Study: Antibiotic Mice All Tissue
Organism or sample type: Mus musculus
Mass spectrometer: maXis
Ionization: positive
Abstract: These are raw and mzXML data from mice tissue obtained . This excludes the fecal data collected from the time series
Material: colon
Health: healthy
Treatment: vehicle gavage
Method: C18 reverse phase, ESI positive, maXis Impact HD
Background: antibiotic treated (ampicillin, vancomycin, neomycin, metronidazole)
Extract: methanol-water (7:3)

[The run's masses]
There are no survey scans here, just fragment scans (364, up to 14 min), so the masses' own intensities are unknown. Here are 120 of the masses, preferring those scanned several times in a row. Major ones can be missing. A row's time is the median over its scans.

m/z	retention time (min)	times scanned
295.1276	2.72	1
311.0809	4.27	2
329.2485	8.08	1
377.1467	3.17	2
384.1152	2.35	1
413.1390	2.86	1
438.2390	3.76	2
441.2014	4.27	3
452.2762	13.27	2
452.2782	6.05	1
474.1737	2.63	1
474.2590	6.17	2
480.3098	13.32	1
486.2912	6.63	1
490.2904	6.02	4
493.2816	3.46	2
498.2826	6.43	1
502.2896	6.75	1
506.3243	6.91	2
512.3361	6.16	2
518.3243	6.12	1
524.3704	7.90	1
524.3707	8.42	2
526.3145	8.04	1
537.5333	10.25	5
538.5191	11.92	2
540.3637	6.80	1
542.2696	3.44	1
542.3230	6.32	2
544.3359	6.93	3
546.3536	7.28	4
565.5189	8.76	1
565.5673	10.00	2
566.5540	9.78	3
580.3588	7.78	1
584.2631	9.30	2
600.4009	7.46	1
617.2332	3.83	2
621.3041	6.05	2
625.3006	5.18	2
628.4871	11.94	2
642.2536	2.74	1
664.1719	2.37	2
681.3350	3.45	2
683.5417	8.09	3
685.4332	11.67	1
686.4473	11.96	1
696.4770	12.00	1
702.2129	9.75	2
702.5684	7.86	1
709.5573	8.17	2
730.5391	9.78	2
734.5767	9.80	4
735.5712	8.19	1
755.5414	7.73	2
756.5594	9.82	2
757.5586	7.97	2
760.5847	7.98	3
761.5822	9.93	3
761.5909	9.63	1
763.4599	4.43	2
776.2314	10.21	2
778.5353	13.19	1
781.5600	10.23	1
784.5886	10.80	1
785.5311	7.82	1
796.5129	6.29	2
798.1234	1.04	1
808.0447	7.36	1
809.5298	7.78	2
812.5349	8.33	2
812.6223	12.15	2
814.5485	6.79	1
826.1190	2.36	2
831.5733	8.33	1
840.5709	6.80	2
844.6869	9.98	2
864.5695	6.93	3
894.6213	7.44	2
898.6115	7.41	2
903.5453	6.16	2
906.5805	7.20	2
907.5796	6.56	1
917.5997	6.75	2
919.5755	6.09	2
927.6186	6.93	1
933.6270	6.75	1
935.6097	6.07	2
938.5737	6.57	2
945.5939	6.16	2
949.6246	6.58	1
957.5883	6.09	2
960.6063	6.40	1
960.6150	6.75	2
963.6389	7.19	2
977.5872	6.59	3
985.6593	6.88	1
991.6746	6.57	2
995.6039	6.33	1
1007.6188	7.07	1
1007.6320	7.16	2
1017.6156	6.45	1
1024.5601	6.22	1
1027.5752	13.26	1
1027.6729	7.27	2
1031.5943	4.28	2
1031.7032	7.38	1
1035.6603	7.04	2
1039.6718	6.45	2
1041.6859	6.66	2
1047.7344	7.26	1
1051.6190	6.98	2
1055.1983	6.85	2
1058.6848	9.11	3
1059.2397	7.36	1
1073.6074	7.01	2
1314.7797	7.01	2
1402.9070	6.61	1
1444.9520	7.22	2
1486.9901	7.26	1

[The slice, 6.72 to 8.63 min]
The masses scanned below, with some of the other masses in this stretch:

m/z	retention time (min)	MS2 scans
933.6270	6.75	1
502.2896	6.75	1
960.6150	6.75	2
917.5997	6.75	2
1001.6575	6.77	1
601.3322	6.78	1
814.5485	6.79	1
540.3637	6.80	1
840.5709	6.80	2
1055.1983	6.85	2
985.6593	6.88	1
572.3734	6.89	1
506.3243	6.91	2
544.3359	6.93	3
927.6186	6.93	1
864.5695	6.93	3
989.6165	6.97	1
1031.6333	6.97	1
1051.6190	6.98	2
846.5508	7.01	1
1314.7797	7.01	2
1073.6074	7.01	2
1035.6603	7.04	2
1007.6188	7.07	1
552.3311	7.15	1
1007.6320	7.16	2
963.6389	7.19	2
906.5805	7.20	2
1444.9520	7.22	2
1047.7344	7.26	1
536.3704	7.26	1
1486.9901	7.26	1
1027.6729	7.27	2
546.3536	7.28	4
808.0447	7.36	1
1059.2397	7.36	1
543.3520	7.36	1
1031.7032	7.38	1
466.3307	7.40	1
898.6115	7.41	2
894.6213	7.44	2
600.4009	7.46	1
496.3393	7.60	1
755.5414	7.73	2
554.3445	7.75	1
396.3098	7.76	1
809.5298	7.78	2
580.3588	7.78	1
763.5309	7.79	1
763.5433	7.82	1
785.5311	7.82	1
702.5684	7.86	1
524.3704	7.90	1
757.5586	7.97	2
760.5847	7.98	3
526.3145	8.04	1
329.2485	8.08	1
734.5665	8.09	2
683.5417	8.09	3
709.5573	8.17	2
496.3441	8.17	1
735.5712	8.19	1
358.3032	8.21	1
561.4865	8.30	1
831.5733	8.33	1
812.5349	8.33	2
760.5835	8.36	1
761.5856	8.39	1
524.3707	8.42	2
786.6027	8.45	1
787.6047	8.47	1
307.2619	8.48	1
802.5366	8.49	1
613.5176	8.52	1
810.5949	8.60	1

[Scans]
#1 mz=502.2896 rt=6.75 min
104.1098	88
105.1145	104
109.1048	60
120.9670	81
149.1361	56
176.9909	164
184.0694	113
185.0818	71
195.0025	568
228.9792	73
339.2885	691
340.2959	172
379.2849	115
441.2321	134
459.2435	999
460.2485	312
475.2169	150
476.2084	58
Ion formula C23H46NNaO7P+; adduct and structure open.
Annotated peaks:
176.9909 C3H7NaO5P+
185.0818 C9H13O4+
195.0025 C3H9NaO6P+

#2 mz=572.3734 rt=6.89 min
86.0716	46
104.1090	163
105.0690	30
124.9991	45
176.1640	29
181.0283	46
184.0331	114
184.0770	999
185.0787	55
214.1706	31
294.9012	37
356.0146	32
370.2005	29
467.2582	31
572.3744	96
Best ion formula, uncertain: C30H55NO7P+. This scan alone may not settle the call.

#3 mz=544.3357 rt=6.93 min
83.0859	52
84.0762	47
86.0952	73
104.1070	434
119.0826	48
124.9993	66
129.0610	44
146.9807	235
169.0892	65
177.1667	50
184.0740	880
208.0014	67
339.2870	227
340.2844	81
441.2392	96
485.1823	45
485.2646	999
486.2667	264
Ion formula C26H52NNaO7P+; adduct and structure open. Class: Glycerophospholipids.
Annotated peaks:
83.0859 C6H11+
86.0952 C5H12N+
104.1070 C5H14NO+
146.9807 C2H5NaO4P+
441.2392 C21H39NaO6P+
485.2646 C23H43NaO7P+ loss of C3H9N

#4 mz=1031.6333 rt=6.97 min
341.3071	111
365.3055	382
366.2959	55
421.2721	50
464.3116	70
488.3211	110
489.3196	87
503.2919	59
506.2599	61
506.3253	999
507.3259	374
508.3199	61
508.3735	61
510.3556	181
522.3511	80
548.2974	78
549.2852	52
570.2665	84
Best ion formula, uncertain: C47H98N2NaO16P2+. Another ion of the same compound would help confirm this.
Annotated peaks:
366.2959 C20H41NNaO3+

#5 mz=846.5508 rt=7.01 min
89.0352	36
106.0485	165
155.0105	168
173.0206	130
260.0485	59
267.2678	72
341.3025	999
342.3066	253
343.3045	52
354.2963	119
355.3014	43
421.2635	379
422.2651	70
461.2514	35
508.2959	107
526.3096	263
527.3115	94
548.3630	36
A weak lead: PS 38:3;O2, C44H80NO12P, [M+H]+.
Annotated peaks:
106.0485 C3H8NO3+
155.0105 C3H8O5P+
173.0206 C3H10O6P+
267.2678 C18H35O+
341.3025 C21H41O3+
508.2959 C28H45O6P+•
526.3096 C24H49NO9P+

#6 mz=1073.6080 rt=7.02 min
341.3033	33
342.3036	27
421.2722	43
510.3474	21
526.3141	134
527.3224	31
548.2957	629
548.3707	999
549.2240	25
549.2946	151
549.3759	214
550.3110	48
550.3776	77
Best ion formula, uncertain: C48H96N2NaO18P2+. This scan alone may not settle the call. Much of the strong signal is not assigned to this ion.

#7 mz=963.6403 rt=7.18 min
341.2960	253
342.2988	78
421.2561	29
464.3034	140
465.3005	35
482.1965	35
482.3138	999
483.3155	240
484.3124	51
Ion formula C46H97N2O14P2+; adduct and structure open. This scan alone may not settle the call.

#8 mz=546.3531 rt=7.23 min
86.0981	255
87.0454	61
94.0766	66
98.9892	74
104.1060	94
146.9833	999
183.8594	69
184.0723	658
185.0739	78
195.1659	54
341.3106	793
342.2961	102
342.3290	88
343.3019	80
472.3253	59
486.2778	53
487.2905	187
Ion C26H54NNaO7P+, likely [M+Na]+ of C26H54NO7P; structure open. This scan alone may not settle the call.
Annotated peaks:
104.1060 C5H14NO+
146.9833 C4H4O4P+

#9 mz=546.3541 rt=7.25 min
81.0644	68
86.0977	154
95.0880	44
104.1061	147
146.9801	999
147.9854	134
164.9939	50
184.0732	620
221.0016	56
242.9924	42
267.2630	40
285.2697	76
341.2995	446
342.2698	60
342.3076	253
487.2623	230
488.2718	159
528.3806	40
Probably LPC 18:0, C26H54NO7P, as [M+Na]+.

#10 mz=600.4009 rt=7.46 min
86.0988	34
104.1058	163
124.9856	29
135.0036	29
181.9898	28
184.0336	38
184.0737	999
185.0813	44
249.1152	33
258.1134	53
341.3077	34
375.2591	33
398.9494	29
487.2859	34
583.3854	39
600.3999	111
LPC 24:4, C32H58NO7P, [M+H]+; lysophosphatidylcholine by its class-specific fragments.
Annotated peaks:
104.1058 C5H14NO+
185.0813 C9H13O4+
258.1134 C15H16NO3+
600.3999 C32H59NO7P+ (precursor)

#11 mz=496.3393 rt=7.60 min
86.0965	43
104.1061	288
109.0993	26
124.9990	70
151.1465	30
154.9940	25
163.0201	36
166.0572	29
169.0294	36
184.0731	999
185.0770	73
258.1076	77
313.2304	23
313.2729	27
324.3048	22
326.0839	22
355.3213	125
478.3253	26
Ion formula C24H51NO7P+; adduct and structure open. Class: Glycerophospholipids.
Annotated peaks:
86.0965 C5H12N+
104.1061 C5H14NO+
124.9990 C2H6O4P+
355.3213 C22H43O3+

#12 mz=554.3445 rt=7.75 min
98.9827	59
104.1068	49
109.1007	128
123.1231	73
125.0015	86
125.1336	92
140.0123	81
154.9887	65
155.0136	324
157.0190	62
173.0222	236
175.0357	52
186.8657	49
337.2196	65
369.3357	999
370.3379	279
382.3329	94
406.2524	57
Ion formula C26H53NO9P+; adduct and structure open. Class: Glycerophospholipids.
Annotated peaks:
104.1068 C5H14NO+
109.1007 C8H13+
154.9887 C6H4O3P+
175.0357 C3H12O6P+
369.3357 C23H45O3+
382.3329 C23H44NO3+
406.2524 C23H37NO3P+

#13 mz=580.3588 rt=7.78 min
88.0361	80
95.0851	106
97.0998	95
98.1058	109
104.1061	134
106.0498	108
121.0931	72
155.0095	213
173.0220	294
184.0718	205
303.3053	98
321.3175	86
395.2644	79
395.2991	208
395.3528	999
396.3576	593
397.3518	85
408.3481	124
Ion C28H55NO9P+, likely [M+H]+ of C28H54NO9P; structure open.
Annotated peaks:
95.0851 C7H11+
97.0998 C7H13+
104.1061 C5H14NO+
106.0498 C3H8NO3+
155.0095 C3H8O5P+
303.3053 C22H39+
395.3528 C25H47O3+
408.3481 C25H46NO3+

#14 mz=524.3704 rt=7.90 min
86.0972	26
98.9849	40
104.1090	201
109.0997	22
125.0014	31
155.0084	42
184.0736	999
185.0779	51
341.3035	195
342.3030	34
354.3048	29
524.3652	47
C26H54NO7P, seen as [M+H]+: LPC 18:0. Belongs to lysophosphatidylcholine.
Annotated peaks:
86.0972 C5H12N+
98.9849 H4O4P+
341.3035 C21H41O3+
524.3652 C26H55NO7P+ (precursor)

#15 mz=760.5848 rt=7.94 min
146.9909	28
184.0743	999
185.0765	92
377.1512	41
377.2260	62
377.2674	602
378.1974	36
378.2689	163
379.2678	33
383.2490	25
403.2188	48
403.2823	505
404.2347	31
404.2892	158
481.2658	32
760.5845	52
PC 34:1, C42H82NO8P, [M+H]+; phosphatidylcholine by its class-specific fragments.
Annotated peaks:
377.2674 C23H37O4+
403.2823 C25H39O4+
404.2892 C21H43NO4P+
760.5845 C42H83NO8P+ (precursor)

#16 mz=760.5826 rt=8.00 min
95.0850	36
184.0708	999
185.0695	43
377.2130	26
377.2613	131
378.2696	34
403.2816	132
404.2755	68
Ion formula C42H83NO8P+; adduct and structure open.

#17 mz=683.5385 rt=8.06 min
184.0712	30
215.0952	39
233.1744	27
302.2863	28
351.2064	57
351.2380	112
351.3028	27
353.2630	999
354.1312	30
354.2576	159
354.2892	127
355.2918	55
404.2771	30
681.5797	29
Best ion formula, uncertain: C38H76NaO8+. This scan alone may not settle the call.
Annotated peaks:
351.2380 C17H35O7+
353.2630 C19H38NaO4+

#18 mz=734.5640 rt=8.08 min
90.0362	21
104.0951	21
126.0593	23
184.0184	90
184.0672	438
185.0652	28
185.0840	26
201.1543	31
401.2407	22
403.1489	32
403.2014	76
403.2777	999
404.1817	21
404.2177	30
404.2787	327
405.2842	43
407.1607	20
Best ion formula, uncertain: C40H81NO8P+.

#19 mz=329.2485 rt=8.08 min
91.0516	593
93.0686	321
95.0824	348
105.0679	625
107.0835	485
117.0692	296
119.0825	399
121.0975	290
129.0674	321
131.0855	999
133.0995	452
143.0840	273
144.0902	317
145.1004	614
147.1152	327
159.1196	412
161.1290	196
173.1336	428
Best ion formula, uncertain: C22H33O2+. This scan alone may not settle the call. Much of the strong signal is not assigned to this ion.

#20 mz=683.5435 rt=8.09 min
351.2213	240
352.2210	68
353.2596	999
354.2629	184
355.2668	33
Best ion formula, uncertain: C38H76NaO8+. This scan alone may not settle the call. Much of the strong signal is not assigned to this ion.

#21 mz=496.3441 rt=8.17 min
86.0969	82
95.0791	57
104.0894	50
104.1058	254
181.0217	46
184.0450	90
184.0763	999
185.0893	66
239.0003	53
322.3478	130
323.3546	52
Ion formula C24H51NO7P+; adduct and structure open. Class: Glycerophospholipids.
Annotated peaks:
86.0969 C5H12N+
104.1058 C5H14NO+
322.3478 C22H44N+

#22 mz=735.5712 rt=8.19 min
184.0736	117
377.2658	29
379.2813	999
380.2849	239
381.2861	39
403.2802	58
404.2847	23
Ion formula C42H80NaO8+; adduct and structure open.
Annotated peaks:
403.2802 C23H40NaO4+

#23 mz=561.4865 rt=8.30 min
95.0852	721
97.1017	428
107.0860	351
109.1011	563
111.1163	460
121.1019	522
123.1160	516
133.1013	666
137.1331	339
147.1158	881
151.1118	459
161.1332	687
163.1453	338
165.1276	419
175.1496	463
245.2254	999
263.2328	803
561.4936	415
Ion formula C36H65O4+; adduct and structure open. Class: Fatty Acyls.
Annotated peaks:
95.0852 C7H11+
97.1017 C7H13+
107.0860 C8H11+
109.1011 C8H13+
111.1163 C8H15+
121.1019 C9H13+
123.1160 C9H15+
133.1013 C10H13+
137.1331 C10H17+
147.1158 C11H15+
151.1118 C10H15O+
161.1332 C12H17+
165.1276 C11H17O+
245.2254 C18H29+
561.4936 C36H65O4+ (precursor)

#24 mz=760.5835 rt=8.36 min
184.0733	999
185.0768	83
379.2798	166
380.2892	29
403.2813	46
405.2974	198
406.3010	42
Fragments are those of a phosphatidylcholine. Mass fits PC 34:1, C42H82NO8P, as [M+H]+. Sum composition; the individual chains are not resolved.
Annotated peaks:
403.2813 C25H39O4+
405.2974 C25H41O4+

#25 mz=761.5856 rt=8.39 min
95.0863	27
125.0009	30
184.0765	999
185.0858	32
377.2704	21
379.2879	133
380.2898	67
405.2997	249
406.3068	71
Probably PC 34:1, C42H82NO8P, as [M+H]+. What was isolated is the M+1 isotope of that ion.

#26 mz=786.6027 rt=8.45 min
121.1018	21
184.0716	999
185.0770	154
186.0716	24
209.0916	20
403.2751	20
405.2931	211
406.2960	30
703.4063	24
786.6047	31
phosphatidylcholine; PC 36:2; C44H84NO8P; [M+H]+.

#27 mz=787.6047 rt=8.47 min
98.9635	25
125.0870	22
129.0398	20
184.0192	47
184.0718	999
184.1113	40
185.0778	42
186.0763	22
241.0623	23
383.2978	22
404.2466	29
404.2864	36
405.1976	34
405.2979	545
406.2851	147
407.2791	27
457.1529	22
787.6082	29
Ion formula C44H85NO8P+; adduct and structure open. Class: Glycerophospholipids. What was isolated is the M+1 isotope of that ion.

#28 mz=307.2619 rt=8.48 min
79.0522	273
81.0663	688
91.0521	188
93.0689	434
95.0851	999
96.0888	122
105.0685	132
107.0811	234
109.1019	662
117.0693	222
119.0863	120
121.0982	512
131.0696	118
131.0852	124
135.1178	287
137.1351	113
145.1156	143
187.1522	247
Ion formula C20H35O2+; adduct and structure open.
Annotated peaks:
93.0689 C7H9+
95.0851 C7H11+
105.0685 C8H9+
109.1019 C8H13+
117.0693 C9H9+
119.0863 C9H11+
131.0852 C10H11+
135.1178 C10H15+

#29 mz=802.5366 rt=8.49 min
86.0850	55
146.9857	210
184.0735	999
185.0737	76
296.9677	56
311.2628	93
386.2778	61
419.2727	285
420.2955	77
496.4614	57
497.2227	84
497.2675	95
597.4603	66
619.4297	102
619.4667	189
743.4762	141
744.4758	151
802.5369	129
Ion C46H77NO8P+, likely [M+H]+ of C46H76NO8P; structure open. Class: Glycerophospholipids.
Annotated peaks:
497.2675 C26H42O7P+
597.4603 C35H66O5P+
619.4297 C33H64O8P+
744.4758 C43H69O8P+•
802.5369 C46H77NO8P+ (precursor)

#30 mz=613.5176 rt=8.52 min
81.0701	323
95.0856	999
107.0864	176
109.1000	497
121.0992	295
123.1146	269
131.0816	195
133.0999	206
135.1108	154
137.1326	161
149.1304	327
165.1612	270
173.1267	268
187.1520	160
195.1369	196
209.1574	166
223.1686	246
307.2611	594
Best ion formula, uncertain: C40H69O4+. Another ion of the same compound would help confirm this.
Annotated peaks:
81.0701 C6H9+
95.0856 C7H11+
107.0864 C8H11+
109.1000 C8H13+
133.0999 C10H13+
137.1326 C10H17+
195.1369 C12H19O2+
223.1686 C14H23O2+
307.2611 C20H35O2+

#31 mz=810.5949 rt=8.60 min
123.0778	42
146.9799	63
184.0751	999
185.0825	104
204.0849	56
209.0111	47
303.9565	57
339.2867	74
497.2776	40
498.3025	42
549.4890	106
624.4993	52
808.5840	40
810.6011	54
Probably PC 38:4, C46H84NO8P, as [M+H]+.
Annotated peaks:
185.0825 C12H11NO+•
204.0849 C8H14NO5+
339.2867 C21H39O3+
549.4890 C35H65O4+
624.4993 C33H71NO7P+
810.6011 C46H85NO8P+ (precursor)

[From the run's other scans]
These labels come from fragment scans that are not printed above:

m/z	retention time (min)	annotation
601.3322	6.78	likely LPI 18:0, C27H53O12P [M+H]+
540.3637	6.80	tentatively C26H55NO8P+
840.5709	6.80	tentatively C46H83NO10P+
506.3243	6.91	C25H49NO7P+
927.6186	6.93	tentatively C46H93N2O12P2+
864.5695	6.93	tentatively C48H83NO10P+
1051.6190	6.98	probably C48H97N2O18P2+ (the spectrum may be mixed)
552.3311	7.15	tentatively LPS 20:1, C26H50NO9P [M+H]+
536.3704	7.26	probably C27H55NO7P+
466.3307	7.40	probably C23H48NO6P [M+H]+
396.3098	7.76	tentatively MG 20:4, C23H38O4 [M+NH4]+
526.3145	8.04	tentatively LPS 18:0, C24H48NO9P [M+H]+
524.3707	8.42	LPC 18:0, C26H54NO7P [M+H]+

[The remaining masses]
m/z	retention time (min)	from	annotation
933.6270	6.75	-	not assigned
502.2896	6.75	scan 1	C23H46NNaO7P+
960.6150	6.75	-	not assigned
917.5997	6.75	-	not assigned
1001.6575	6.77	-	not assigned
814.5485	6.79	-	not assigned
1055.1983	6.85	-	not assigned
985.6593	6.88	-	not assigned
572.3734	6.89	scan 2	tentatively C30H55NO7P+
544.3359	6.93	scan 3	C26H52NNaO7P+
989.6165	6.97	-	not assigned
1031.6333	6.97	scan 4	tentatively C47H98N2NaO16P2+
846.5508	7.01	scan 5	tentatively PS 38:3;O2, C44H80NO12P [M+H]+
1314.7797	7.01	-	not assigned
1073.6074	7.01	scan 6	tentatively C48H96N2NaO18P2+ (the spectrum may be mixed)
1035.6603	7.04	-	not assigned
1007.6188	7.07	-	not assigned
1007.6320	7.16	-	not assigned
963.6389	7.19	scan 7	probably C46H97N2O14P2+
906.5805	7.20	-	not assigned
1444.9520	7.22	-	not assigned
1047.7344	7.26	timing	probably [2M+H]+ of the molecule that gives 546.3536 (likely LPC 18:0)
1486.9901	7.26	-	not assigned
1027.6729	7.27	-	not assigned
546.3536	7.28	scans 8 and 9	likely LPC 18:0, C26H54NO7P [M+Na]+
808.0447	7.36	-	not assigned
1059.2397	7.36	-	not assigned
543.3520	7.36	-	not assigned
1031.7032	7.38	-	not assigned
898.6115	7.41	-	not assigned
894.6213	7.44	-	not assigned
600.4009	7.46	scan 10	LPC 24:4, C32H58NO7P [M+H]+
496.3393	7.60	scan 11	C24H51NO7P+
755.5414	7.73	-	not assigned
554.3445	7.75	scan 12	C26H53NO9P+
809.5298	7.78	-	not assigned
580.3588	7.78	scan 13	probably C28H54NO9P [M+H]+
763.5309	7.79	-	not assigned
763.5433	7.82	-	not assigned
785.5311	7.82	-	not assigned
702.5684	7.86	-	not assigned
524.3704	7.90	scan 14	putatively LPC 18:0, C26H54NO7P [M+H]+
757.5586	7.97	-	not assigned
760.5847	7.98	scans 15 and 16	PC 34:1, C42H82NO8P [M+H]+
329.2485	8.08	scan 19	tentatively C22H33O2+ (the spectrum may be mixed)
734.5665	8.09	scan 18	tentatively C40H81NO8P+
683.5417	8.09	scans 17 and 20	tentatively C38H76NaO8+
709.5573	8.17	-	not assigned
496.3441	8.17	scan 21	C24H51NO7P+
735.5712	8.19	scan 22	C42H80NaO8+
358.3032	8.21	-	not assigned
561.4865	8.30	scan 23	C36H65O4+
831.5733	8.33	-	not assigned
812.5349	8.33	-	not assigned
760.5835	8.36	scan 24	PC 34:1, C42H82NO8P [M+H]+
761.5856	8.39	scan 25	perhaps an isotope peak of C42H83NO8P+
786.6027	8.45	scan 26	PC 36:2, C44H84NO8P [M+H]+
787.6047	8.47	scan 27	perhaps an isotope peak of C44H85NO8P+
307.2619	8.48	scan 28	C20H35O2+
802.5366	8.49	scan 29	probably C46H76NO8P [M+H]+
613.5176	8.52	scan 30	tentatively C40H69O4+
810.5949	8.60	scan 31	likely PC 38:4, C46H84NO8P [M+H]+

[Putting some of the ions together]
- At 7.28 min, 2 masses probably come from one molecule, likely LPC 18:0 (C26H54NO7P): 546.3536 [M+Na]+ and 1047.7344 [2M+H]+.